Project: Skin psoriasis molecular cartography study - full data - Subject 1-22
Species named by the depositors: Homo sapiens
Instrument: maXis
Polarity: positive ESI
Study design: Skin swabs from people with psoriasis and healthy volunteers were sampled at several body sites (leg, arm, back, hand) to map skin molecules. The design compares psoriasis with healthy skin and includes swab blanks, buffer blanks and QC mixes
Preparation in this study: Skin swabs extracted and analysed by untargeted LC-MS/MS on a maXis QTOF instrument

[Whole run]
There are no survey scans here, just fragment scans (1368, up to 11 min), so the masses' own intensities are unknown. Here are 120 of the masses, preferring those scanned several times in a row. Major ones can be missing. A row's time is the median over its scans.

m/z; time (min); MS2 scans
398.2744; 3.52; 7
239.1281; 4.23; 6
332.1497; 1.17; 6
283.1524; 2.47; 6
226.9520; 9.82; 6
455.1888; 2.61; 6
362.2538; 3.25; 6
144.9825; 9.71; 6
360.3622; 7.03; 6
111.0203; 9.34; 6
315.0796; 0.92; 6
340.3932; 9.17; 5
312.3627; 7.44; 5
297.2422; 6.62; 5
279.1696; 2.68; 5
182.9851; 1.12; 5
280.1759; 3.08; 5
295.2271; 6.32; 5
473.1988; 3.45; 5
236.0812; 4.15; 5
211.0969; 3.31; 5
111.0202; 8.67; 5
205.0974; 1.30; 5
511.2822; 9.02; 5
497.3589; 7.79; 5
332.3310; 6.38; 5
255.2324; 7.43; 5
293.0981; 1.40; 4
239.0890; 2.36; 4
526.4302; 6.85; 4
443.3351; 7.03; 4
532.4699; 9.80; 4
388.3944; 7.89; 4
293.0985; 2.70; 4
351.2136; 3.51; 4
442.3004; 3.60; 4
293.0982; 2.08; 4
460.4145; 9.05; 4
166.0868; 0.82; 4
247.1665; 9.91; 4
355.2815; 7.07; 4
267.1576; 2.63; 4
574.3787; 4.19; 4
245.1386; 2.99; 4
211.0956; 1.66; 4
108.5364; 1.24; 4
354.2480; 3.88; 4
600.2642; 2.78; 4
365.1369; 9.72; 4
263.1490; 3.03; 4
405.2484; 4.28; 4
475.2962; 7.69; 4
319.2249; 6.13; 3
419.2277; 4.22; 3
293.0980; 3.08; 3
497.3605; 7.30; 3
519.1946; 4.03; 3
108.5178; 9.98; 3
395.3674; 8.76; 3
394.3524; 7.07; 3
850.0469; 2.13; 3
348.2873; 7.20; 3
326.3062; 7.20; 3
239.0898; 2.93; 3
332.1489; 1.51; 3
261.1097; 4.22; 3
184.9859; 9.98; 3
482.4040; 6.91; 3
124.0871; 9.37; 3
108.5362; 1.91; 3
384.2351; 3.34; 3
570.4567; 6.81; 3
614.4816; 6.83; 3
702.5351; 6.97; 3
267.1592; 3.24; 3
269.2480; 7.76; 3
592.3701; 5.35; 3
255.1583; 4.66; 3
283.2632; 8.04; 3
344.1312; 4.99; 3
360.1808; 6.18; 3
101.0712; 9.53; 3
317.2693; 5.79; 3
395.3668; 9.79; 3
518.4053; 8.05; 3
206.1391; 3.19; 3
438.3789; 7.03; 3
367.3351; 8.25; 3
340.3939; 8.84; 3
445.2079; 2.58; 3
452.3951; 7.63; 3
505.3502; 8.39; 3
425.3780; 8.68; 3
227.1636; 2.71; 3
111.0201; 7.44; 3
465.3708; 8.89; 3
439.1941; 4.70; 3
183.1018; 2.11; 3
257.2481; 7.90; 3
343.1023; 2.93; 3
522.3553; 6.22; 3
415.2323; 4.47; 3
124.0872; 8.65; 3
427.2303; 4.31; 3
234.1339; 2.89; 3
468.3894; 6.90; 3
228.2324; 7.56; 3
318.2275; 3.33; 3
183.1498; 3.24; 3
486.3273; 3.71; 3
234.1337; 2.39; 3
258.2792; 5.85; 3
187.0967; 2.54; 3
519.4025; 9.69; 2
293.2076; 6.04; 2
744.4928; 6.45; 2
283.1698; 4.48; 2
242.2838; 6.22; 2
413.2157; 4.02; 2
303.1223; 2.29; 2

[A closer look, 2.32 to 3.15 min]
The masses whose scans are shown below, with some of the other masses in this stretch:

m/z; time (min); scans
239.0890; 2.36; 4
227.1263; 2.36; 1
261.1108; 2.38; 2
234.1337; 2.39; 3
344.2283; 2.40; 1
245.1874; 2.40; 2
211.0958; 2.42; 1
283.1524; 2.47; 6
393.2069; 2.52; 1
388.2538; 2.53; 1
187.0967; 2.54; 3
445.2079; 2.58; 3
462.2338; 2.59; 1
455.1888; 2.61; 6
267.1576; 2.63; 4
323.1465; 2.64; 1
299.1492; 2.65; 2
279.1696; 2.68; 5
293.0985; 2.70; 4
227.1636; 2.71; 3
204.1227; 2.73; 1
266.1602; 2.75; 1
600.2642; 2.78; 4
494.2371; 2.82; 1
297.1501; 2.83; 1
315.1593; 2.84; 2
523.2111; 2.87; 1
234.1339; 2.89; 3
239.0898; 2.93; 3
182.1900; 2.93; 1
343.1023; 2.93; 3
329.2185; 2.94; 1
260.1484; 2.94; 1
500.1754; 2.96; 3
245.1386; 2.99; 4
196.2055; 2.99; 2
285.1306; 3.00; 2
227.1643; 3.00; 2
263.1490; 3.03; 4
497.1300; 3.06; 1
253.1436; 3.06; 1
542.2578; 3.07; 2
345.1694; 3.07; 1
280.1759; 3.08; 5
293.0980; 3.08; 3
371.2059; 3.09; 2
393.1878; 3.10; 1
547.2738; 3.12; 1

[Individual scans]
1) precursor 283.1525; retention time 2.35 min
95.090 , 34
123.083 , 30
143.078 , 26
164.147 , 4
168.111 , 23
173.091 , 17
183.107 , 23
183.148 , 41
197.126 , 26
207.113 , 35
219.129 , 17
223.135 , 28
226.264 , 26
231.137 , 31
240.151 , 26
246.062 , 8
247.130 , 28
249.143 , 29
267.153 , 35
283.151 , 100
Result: Ion formula probably C15H23O5+. A better scan would help confirm this. Much of the strong signal is not assigned to this ion.

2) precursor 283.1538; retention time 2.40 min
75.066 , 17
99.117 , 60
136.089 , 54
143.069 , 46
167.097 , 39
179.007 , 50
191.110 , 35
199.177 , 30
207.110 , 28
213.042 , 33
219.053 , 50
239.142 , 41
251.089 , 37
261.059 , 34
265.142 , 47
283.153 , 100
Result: Losses from the precursor: H2O to 265.142. Ion formula probably C15H23O5+. A better scan would help confirm this. Much of the strong signal is not assigned to this ion.

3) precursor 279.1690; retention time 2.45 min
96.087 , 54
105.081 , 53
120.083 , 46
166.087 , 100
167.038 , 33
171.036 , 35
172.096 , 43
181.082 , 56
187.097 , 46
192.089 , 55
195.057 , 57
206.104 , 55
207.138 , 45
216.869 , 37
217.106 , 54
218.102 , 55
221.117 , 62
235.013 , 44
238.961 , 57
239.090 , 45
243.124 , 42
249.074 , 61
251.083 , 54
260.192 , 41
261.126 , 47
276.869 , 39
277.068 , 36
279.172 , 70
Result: Ion formula probably C15H23N2O3+. A better scan would help confirm this. Much of the strong signal is not assigned to this ion.

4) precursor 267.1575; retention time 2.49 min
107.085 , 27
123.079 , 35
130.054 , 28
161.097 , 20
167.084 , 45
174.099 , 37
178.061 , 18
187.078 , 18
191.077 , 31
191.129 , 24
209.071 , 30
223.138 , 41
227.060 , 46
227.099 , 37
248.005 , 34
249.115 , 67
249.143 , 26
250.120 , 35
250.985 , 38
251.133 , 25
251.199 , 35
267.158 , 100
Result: Ion formula probably C15H23O4+. A better scan would help confirm this. Much of the strong signal is not assigned to this ion.

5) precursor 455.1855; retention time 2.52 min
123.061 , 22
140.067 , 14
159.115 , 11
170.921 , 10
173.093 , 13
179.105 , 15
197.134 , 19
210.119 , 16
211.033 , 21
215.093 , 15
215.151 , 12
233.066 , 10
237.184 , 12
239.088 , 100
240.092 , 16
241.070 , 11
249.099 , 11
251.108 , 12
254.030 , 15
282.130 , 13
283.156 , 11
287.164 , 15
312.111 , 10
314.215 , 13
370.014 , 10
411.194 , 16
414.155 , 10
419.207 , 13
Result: Losses from the precursor: HCl to 419.207, CO2 to 411.194. No formula scored well. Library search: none.

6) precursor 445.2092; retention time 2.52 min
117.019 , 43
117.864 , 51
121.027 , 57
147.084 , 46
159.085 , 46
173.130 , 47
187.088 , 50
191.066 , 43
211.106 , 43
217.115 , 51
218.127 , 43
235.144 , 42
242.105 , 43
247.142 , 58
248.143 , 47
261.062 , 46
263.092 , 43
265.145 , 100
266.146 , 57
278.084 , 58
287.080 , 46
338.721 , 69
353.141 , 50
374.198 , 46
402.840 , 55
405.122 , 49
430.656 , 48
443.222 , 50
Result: Losses from the precursor: C6H12O6 to 265.145. Ion formula probably C21H33O10+. A better scan would help confirm this. Much of the strong signal is not assigned to this ion.

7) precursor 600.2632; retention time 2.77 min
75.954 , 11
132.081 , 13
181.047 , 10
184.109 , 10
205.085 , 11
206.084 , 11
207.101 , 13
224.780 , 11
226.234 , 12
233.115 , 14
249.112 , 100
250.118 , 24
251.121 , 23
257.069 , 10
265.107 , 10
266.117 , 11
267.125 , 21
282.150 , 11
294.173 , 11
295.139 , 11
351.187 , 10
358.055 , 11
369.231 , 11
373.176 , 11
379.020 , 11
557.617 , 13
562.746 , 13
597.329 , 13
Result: The ion is C28H42NO13+. Estimated probability 0.96. Class: Lignan glycosides.

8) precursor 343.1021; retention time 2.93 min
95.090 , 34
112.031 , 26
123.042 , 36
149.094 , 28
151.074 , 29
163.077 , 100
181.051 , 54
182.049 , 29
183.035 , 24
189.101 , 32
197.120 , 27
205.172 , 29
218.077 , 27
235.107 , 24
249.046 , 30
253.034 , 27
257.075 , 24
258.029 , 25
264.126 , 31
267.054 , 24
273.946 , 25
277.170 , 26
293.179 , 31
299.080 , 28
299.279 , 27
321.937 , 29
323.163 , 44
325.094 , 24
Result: Losses from the precursor: C6H10O5 to 181.051. Ion formula probably C15H19O9+. A better scan would help confirm this. Much of the strong signal is not assigned to this ion.

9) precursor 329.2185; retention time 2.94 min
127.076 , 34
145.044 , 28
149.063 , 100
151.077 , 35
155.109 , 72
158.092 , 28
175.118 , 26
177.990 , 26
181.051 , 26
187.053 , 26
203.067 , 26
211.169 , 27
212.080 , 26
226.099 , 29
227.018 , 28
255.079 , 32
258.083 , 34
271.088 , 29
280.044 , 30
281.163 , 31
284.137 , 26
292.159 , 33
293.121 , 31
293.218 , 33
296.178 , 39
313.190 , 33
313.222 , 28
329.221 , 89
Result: Ion formula probably C15H29N4O4+. A better scan would help confirm this. Much of the strong signal is not assigned to this ion.

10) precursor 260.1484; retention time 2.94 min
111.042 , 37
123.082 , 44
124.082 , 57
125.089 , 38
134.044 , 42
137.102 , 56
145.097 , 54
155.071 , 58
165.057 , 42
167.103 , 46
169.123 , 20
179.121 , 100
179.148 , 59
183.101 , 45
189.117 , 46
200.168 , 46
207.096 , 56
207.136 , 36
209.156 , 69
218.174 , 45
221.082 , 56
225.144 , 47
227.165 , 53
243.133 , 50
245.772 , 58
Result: Ion formula probably C12H22NO5+. Much of the strong signal is not assigned to this ion.

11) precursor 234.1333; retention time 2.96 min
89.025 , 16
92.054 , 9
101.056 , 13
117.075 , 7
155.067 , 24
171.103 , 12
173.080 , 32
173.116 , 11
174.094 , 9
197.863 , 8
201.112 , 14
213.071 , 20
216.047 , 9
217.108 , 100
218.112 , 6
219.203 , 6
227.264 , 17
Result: The ion is C10H20NO5+. Estimated probability 0.95.

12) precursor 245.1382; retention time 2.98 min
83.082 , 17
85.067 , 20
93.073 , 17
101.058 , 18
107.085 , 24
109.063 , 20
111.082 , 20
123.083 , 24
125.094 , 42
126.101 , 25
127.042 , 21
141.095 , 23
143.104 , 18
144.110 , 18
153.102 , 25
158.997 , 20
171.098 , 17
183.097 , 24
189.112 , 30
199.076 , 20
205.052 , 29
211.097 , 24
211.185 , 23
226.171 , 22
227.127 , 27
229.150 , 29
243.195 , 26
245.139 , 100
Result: Losses from the precursor: H2O to 227.127. Ion formula probably C12H21O5+. A better scan would help confirm this. Much of the strong signal is not assigned to this ion.

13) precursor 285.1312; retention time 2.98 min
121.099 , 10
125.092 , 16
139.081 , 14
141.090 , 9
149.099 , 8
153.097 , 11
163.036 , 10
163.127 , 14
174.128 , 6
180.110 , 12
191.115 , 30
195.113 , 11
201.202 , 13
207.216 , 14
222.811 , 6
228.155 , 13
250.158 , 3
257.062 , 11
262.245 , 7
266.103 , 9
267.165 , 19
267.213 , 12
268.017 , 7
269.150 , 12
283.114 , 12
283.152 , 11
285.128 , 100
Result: Ion formula probably C12H22NaO6+. Another ion of the same compound would help confirm this. Much of the strong signal is not assigned to this ion.

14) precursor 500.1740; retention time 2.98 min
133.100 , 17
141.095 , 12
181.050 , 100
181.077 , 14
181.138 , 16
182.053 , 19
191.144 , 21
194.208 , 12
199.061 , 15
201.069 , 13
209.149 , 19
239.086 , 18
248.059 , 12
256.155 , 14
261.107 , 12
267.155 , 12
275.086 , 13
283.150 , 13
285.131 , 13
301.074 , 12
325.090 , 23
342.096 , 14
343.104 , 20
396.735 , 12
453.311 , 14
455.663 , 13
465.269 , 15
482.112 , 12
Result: Ion formula probably C22H30NO12+. Estimated probability 0.58.
Candidates for C22H26O12 [M+NH4]+, with the chance of each: 4-Hydroxy-2-methoxyphenol 1-O-(6-O-syringoyl)glucoside, COc1cc(O)ccc1OC1OC(COC(=O)c2cc(OC)c(O)c(OC)c2)C(O)C(O)C1O (0.29); COc1cc(OC2OC(COC(=O)c3cc(OC)c(O)c(OC)c3)C(O)C(O)C2O)ccc1O (0.05); none of these (0.66)

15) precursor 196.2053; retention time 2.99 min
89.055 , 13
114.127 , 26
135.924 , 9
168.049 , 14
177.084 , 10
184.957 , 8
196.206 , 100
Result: [M+H]+ of C13H25N, probably N,N-Dicyclohexylmethylamine, CN(C1CCCCC1)C1CCCCC1.

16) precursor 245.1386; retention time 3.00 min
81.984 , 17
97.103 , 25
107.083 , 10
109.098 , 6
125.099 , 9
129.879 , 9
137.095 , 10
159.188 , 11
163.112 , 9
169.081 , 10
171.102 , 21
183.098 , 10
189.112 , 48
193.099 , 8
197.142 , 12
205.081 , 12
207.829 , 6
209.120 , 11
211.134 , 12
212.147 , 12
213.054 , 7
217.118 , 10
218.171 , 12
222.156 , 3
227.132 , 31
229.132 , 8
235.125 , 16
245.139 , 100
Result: The ion is C12H21O5+. A better scan would help confirm this.

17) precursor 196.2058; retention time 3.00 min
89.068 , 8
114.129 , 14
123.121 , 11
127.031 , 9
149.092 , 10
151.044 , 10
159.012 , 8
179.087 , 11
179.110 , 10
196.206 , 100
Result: Ion formula probably C13H26N+.

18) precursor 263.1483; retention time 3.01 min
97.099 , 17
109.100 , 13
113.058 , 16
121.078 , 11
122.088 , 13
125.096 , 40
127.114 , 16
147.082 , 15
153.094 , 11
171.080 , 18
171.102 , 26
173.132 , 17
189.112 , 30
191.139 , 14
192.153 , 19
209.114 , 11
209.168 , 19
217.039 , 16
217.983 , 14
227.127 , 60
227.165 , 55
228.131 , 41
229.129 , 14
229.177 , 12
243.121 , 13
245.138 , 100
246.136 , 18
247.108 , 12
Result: Losses from the precursor: H2O to 245.138, 2 H2O to 227.127. Likely formula C12H22O6 ([M+H]+, ion C12H23O6+). Much of the strong signal is not assigned to this ion.

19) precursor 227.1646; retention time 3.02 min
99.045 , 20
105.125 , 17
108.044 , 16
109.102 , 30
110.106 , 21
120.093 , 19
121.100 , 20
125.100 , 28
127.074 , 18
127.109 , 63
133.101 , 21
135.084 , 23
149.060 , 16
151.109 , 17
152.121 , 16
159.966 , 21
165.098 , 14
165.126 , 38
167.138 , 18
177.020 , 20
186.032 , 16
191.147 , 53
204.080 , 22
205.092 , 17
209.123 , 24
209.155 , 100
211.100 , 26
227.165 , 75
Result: Losses from the precursor: H2O to 209.155. The ion is C13H23O3+. Much of the strong signal is not assigned to this ion.

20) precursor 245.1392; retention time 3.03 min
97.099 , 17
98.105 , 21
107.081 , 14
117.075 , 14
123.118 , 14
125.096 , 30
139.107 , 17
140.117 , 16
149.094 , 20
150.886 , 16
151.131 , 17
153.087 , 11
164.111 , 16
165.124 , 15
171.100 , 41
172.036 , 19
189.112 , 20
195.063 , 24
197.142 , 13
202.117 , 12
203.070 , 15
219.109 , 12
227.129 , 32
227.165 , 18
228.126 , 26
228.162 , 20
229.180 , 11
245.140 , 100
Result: Losses from the precursor: H2O to 227.129. Ion formula probably C12H21O5+. Much of the strong signal is not assigned to this ion.

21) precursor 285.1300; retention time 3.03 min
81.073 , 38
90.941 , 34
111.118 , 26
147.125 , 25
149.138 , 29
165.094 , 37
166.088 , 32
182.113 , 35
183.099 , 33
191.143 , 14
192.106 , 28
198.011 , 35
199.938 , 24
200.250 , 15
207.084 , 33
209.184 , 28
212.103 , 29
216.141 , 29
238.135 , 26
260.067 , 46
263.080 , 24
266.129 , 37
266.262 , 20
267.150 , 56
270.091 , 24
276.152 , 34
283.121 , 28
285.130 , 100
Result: Appears at about the same time as scan 18, and together they fit one molecule, C12H22O6, as [M+H]+ there and [M+Na]+ here. The ion is then C12H22NaO6+.

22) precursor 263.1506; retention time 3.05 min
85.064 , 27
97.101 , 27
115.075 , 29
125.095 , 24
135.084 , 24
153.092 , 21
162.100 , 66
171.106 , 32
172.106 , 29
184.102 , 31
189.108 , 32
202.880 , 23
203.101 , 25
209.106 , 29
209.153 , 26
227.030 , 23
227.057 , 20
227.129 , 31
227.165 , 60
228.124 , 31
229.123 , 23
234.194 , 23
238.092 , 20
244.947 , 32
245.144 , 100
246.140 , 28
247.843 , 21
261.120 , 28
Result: Losses from the precursor: 2 H2O to 227.129. Ion formula probably C12H23O6+. A better scan would help confirm this. Much of the strong signal is not assigned to this ion.

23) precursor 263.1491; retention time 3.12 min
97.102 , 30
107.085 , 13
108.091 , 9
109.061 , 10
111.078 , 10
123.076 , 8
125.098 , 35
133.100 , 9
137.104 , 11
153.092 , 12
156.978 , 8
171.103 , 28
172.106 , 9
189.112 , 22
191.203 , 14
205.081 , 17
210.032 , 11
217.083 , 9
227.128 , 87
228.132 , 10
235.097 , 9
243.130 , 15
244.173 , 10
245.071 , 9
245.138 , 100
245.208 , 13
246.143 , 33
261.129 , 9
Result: Losses from the precursor: H2O to 245.138, 2 H2O to 227.128. Likely formula C12H22O6 ([M+H]+, ion C12H23O6+). A better scan would help confirm this. Estimated probability 0.76.

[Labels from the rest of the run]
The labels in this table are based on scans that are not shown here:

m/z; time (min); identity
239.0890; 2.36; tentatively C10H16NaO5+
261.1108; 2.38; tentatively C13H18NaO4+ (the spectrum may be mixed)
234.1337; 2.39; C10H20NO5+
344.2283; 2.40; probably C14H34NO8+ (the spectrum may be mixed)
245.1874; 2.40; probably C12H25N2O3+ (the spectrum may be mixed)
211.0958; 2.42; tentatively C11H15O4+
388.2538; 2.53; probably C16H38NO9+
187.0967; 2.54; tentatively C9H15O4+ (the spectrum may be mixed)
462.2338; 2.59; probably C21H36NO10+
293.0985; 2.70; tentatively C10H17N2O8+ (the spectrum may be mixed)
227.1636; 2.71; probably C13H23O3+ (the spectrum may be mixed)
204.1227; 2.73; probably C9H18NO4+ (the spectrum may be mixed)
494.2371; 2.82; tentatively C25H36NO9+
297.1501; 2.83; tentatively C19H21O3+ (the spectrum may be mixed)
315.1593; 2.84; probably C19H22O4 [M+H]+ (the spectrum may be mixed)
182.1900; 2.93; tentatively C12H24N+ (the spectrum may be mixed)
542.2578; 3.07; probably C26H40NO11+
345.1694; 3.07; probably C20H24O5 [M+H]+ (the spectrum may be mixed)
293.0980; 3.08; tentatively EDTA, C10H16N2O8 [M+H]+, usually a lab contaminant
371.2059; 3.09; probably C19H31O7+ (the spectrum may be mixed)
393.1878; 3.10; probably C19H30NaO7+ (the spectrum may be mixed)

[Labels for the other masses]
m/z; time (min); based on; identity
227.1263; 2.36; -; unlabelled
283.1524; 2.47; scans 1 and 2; tentatively C15H23O5+ (the spectrum may be mixed)
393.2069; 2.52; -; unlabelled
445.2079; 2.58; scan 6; tentatively C21H33O10+ (the spectrum may be mixed)
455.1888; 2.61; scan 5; unlabelled
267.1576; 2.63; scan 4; tentatively C15H23O4+ (the spectrum may be mixed)
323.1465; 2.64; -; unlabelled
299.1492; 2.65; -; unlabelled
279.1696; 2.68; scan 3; tentatively C15H23N2O3+ (the spectrum may be mixed)
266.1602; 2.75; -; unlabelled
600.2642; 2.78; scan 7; C28H42NO13+
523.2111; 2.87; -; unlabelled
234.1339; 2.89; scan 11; C10H20NO5+
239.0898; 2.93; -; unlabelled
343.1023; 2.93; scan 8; tentatively C15H19O9+ (the spectrum may be mixed)
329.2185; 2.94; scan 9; tentatively C15H29N4O4+ (the spectrum may be mixed)
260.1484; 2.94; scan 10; tentatively C12H22NO5+ (the spectrum may be mixed)
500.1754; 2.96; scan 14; tentatively C22H30NO12+
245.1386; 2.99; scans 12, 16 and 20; tentatively C12H21O5+ (the spectrum may be mixed)
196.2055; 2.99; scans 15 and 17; likely N,N-Dicyclohexylmethylamine, C13H25N [M+H]+, usually a lab contaminant
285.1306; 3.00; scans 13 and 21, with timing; probably [M+Na]+ of the molecule that gives 263.1490 (C12H22O6)
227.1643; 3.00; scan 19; probably C13H23O3+ (the spectrum may be mixed)
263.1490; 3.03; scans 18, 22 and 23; probably C12H22O6 [M+H]+ (the spectrum may be mixed)
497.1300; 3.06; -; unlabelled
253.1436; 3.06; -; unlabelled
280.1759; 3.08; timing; probably [M+NH4]+ of the molecule that gives 263.1490 (C12H22O6)
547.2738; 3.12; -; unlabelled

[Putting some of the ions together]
- At 3.03 min, 3 masses probably come from one molecule, C12H22O6: 263.1490 [M+H]+, 285.1306 [M+Na]+ and 280.1759 [M+NH4]+.